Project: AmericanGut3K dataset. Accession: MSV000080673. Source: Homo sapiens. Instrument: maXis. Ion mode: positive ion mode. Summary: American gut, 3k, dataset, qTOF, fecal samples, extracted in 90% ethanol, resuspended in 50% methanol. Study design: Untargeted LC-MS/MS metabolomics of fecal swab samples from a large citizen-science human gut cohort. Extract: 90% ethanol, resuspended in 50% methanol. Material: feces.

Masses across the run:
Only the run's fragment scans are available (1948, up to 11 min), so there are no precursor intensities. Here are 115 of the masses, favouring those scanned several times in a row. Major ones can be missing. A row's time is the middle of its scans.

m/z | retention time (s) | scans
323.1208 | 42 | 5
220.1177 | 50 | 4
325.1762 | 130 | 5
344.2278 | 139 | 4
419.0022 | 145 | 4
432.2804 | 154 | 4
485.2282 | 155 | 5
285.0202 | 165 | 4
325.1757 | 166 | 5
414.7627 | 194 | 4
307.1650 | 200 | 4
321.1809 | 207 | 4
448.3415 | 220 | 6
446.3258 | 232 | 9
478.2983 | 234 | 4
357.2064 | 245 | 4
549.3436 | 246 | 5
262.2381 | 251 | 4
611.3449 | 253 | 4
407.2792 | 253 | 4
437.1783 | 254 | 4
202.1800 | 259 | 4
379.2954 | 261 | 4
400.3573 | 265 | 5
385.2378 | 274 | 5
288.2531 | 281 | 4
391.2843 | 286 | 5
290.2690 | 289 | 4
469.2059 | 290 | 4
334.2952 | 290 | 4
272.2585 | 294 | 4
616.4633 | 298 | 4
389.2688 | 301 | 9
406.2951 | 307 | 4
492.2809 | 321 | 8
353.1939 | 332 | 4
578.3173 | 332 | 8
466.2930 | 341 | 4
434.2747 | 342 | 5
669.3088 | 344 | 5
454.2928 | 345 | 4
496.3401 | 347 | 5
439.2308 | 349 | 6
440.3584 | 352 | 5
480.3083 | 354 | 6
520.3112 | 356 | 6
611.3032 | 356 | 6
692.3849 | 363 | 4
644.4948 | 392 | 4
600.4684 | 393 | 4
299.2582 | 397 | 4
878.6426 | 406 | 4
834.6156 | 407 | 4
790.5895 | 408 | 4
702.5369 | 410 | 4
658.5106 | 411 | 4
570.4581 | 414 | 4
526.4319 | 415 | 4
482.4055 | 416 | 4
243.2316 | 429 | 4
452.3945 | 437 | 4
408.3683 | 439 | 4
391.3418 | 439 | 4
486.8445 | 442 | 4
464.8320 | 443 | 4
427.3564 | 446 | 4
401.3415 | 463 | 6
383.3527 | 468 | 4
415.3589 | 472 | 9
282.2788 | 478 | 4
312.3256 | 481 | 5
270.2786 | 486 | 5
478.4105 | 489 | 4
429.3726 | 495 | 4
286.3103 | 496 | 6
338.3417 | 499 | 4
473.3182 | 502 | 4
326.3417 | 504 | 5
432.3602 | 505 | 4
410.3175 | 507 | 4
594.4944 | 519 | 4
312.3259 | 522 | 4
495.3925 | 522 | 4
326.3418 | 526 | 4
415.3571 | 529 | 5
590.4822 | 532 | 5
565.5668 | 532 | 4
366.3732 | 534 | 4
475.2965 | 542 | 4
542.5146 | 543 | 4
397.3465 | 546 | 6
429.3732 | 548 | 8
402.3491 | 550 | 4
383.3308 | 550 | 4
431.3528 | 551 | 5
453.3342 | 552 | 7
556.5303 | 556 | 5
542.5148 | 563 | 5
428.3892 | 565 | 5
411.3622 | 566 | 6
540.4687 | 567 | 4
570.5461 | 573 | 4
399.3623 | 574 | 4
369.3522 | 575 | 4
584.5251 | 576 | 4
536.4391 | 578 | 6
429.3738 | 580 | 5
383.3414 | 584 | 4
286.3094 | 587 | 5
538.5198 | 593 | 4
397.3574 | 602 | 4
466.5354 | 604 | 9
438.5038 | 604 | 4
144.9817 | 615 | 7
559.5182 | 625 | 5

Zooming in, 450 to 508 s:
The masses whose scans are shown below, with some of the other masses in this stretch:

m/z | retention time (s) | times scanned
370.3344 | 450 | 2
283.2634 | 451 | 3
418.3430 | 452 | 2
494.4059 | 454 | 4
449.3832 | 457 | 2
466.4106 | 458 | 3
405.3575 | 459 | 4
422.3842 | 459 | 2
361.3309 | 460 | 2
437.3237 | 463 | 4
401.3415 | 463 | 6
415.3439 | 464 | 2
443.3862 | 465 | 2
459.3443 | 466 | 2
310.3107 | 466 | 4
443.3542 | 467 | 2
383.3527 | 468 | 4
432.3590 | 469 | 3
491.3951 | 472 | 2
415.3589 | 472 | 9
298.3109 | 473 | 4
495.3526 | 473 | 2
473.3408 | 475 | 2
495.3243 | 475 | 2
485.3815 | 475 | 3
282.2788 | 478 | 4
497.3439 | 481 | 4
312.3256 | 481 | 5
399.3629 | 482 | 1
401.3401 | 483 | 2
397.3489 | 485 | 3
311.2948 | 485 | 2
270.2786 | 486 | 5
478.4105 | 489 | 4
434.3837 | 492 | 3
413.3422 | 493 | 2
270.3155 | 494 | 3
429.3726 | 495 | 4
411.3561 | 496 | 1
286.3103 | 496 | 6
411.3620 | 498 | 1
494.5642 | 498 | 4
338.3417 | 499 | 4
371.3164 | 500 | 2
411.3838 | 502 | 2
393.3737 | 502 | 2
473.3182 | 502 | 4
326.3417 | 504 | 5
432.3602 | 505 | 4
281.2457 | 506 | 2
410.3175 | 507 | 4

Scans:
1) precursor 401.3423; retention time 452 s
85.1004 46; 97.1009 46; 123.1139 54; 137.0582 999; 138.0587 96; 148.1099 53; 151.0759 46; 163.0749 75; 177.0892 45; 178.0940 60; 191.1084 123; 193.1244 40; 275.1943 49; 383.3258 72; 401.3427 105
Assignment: Likely formula C27H44O2 ([M+H]+, ion C27H45O2+).

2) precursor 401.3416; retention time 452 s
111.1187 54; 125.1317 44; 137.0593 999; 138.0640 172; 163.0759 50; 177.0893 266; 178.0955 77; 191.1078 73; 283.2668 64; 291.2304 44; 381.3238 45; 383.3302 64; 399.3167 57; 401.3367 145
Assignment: Likely formula C27H44O2 ([M+H]+, ion C27H45O2+). A better scan would help confirm this.
Chance of each structure for C27H44O2 [M+H]+: 2,8-dimethyl-2-(4,8,12-trimethyltridecyl)chromen-6-ol, Cc1cc(O)cc2c1OC(C)(CCCC(C)CCCC(C)CCCC(C)C)C=C2 0.11 | CC(=CCCC(C)CCCC1(C)CCc2cc(O)cc(C)c2O1)CCCC(C)C 0.10 | CC(=CCCC1(C)CCc2cc(O)cc(C)c2O1)CCCC(C)CCCC(C)C 0.07 | CC(C)=CCCC(C)CCCC(C)CCCC1(C)CCc2cc(O)cc(C)c2O1 0.04 | none of these 0.68

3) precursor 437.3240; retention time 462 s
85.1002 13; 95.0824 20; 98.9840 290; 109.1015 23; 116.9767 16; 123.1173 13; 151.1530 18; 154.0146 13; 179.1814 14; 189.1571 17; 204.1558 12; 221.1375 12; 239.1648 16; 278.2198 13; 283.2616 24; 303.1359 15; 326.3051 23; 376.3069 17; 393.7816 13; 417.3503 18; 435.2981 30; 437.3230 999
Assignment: Ion formula probably C24H46NaO5+. Another ion of the same compound would help confirm this.

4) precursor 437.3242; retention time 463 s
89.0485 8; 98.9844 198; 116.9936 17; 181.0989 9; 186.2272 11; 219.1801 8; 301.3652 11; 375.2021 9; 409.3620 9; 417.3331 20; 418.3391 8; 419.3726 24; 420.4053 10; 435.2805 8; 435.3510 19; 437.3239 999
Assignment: Ion formula probably C24H46NaO5+. Another ion of the same compound would help confirm this.

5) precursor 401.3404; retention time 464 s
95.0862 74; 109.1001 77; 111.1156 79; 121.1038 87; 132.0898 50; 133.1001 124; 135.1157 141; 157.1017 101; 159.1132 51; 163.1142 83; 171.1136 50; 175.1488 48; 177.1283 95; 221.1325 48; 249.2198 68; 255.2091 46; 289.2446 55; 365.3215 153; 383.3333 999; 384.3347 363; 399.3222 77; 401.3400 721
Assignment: The ion is C27H45O2+. A better scan would help confirm this.

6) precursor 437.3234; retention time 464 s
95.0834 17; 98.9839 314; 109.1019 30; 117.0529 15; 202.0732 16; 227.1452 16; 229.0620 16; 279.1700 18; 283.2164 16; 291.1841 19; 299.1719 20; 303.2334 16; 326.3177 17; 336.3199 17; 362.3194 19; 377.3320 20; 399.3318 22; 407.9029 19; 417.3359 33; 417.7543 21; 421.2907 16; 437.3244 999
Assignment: Ion formula probably C24H46NaO5+. Another ion of the same compound would help confirm this.

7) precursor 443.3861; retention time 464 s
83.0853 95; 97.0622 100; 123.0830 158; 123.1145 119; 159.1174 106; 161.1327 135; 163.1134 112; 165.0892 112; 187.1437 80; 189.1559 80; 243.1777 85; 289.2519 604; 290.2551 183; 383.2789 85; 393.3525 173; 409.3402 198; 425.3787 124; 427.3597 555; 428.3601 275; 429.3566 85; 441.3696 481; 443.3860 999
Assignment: Fragments with one fitting formula: 161.1327 C12H17+, 159.1174 C12H15+, 83.0853 C6H11+.

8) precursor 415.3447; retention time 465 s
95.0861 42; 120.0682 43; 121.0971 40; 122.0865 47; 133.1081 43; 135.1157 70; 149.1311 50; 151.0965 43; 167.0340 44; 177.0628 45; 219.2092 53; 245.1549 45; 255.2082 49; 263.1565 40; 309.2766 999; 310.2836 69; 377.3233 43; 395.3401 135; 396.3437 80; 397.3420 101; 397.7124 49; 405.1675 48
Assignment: Likely formula C24H46O5 ([M+H]+, ion C24H47O5+). A better scan would help confirm this.
Chance of each structure for C24H46O5 [M+H]+: 2-[2-(2-hydroxyethoxy)ethoxy]ethyl (Z)-octadec-9-enoate, CCCCCCCCC=CCCCCCCCC(=O)OCCOCCOCCO 0.48 | none of these 0.52

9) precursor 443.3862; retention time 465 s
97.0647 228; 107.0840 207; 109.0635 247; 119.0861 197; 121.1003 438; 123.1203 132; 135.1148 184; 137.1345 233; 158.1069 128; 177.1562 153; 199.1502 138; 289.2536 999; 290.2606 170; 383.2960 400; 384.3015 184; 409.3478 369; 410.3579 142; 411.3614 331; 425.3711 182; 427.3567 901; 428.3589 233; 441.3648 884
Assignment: Mass differences fit CH4O to 411.3614. Ion formula probably C30H51O2+.

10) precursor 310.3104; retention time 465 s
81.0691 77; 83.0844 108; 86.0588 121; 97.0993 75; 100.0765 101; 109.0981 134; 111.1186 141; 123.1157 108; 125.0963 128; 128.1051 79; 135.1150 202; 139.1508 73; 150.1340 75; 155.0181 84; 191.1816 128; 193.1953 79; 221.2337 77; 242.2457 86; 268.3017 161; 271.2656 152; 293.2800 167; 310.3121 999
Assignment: The ion is C20H40NO+. A better scan would help confirm this.

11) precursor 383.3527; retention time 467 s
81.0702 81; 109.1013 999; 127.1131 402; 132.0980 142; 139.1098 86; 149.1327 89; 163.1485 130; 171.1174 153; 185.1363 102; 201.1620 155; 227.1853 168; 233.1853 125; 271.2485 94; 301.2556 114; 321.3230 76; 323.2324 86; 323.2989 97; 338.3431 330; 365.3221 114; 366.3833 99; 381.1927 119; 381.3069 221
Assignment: Ion formula probably C24H47O3+.

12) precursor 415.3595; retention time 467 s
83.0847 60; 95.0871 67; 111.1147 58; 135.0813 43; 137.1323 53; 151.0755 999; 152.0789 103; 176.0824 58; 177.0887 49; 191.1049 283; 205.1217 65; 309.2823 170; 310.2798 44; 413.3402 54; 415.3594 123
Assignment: Ion formula probably C28H47O2+. A better scan would help confirm this.

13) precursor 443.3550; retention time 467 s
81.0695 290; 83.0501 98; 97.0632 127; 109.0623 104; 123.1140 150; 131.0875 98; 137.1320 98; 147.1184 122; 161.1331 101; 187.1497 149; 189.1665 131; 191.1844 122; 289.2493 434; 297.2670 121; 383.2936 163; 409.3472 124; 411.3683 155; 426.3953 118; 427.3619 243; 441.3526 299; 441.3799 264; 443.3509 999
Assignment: Ion formula probably C29H47O3+. A better scan would help confirm this. Some main peaks are unassigned, so the spectrum may be mixed.

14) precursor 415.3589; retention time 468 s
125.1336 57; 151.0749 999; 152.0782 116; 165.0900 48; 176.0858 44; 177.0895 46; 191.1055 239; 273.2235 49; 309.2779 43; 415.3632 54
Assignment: Ion formula probably C28H47O2+. Likely class: Prenol lipids.
Chance of each structure for C28H46O2 [M+H]+: CC(C)=CCCC(C)CCCC(C)CCCC1(C)CCc2cc(O)c(C)c(C)c2O1 0.28 | CC(C)=CCCC(C)CCCC(C)CCCC1(C)CCc2c(C)c(O)cc(C)c2O1 0.13 | none of these 0.59

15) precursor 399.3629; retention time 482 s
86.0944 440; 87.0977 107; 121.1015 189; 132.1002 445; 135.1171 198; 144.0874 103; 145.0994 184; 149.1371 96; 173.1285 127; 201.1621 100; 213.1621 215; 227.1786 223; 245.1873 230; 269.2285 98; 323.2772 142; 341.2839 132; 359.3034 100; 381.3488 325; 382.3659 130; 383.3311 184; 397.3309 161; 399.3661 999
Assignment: Fragments with one fitting formula: 135.1171 C10H15+, 121.1015 C9H13+.

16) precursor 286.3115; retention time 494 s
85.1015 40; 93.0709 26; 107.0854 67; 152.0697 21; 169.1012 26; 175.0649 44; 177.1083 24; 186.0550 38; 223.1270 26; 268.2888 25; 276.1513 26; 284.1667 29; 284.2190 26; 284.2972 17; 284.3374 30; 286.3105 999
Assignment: Ion formula probably C18H40NO+. A better scan would help confirm this.

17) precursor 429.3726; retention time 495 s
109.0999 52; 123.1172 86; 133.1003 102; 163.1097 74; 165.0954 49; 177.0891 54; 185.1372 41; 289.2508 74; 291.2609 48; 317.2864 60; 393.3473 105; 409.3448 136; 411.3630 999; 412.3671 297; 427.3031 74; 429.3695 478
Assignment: Mass differences fit H2O to 411.3630. Likely formula C29H48O2 ([M+H]+, ion C29H49O2+).
Chance of each structure for C29H48O2 [M+H]+: CC(C)CCCC(C)C1CCC2C3CC=C4C(C)(C)C(O)CCC4(C)C3C(=O)CC12C 0.06 | 1alpha-Hydroxyvitamin D5, C=C1C(=CC=C2CCCC3(C)C2CCC3C(C)CCC(CC)C(C)C)CC(O)CC1O 0.03 | CC(C)=CCCC(C)C1C(O)CC2C3CC=C4C(C)(C)C(O)CCC4(C)C3CCC21C 0.03 | none of these 0.88

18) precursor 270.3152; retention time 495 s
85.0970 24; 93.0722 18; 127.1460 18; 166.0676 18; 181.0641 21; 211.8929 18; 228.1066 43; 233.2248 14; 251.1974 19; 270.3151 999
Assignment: Ion formula probably C18H40N+.

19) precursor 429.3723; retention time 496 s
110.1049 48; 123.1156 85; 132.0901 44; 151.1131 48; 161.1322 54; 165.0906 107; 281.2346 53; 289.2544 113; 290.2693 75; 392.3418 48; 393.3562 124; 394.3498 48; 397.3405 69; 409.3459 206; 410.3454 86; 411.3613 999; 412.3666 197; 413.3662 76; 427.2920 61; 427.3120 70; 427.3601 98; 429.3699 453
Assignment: The ion is C29H49O2+.

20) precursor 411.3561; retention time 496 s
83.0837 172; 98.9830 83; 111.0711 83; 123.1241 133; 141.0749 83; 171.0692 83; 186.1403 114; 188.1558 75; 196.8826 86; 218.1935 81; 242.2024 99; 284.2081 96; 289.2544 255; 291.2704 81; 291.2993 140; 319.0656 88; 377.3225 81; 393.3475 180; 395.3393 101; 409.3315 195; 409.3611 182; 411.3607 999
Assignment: Not annotated.

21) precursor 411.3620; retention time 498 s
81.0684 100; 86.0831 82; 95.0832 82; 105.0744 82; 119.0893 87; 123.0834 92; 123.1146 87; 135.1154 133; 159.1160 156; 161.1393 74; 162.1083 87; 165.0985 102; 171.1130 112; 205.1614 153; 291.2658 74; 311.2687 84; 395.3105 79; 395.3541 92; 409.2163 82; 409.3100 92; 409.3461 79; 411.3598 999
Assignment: Ion formula probably C29H47O+.

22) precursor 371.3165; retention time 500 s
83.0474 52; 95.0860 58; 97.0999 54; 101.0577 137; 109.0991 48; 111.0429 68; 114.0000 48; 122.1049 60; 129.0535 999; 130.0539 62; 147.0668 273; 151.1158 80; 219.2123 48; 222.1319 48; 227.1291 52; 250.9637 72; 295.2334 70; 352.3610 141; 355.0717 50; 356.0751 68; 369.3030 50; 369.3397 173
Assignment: The ion is C22H43O4+.

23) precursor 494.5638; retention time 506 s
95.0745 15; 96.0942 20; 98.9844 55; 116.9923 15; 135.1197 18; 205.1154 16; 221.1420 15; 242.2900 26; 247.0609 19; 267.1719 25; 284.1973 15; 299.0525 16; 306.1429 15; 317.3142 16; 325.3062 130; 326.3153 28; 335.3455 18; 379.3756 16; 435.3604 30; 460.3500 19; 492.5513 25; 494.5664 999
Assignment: Ion formula probably C34H72N+. A better scan would help confirm this.

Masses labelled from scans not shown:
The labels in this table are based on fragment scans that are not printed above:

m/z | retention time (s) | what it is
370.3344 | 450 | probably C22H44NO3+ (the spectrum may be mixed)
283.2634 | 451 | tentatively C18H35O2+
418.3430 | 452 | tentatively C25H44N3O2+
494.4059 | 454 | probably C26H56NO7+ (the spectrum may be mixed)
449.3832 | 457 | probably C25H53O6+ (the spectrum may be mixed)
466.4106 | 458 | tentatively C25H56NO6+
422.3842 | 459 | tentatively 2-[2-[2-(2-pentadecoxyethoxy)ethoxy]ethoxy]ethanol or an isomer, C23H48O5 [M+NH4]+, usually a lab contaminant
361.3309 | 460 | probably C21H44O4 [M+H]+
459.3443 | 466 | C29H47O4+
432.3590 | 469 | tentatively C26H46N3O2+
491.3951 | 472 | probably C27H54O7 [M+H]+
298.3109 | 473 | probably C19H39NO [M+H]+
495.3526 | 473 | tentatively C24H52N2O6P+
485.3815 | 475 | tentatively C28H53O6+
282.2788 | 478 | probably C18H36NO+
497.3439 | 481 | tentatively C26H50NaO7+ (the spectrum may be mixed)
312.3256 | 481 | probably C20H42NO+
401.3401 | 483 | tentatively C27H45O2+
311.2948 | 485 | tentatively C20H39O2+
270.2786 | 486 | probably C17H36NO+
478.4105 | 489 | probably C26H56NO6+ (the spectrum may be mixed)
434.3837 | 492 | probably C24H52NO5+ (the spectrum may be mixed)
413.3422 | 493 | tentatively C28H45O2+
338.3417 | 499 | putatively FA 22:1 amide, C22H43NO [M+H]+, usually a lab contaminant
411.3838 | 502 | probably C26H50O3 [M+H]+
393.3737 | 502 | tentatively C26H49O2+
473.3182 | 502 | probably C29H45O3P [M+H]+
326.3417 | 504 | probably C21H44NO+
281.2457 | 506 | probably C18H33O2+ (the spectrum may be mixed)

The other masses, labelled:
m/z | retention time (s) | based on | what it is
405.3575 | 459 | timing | probably [M+H]+ of the molecule that gives 422.3842 (C23H48O5), usually a lab contaminant
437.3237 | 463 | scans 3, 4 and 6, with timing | probably [M+Na]+ of the molecule that gives 415.3439 (C24H46O5)
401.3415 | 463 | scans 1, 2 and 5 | probably C27H44O2 [M+H]+
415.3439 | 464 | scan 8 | probably C24H46O5 [M+H]+
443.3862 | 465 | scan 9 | tentatively C30H51O2+
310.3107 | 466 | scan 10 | probably C20H40NO+
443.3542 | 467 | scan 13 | tentatively C29H47O3+ (the spectrum may be mixed)
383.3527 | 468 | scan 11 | tentatively C24H47O3+
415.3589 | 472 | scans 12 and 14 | tentatively C28H47O2+
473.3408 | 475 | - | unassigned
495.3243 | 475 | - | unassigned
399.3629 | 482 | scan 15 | unassigned
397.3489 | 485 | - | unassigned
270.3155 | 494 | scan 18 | tentatively C18H40N+
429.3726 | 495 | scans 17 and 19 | probably C29H48O2 [M+H]+
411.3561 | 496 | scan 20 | unassigned
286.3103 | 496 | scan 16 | tentatively C18H40NO+
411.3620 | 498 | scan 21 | tentatively C29H47O+
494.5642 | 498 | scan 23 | tentatively C34H72N+
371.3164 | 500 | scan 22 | C22H43O4+
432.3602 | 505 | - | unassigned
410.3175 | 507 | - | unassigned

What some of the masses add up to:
- At 459 s, 2 masses probably come from one molecule, tentatively 2-[2-[2-(2-pentadecoxyethoxy)ethoxy]ethoxy]ethanol or an isomer (C23H48O5), usually a lab contaminant: 422.3842 [M+NH4]+ and 405.3575 [M+H]+.
- At 464 s, 2 masses probably come from one molecule, C24H46O5: 415.3439 [M+H]+ and 437.3237 [M+Na]+.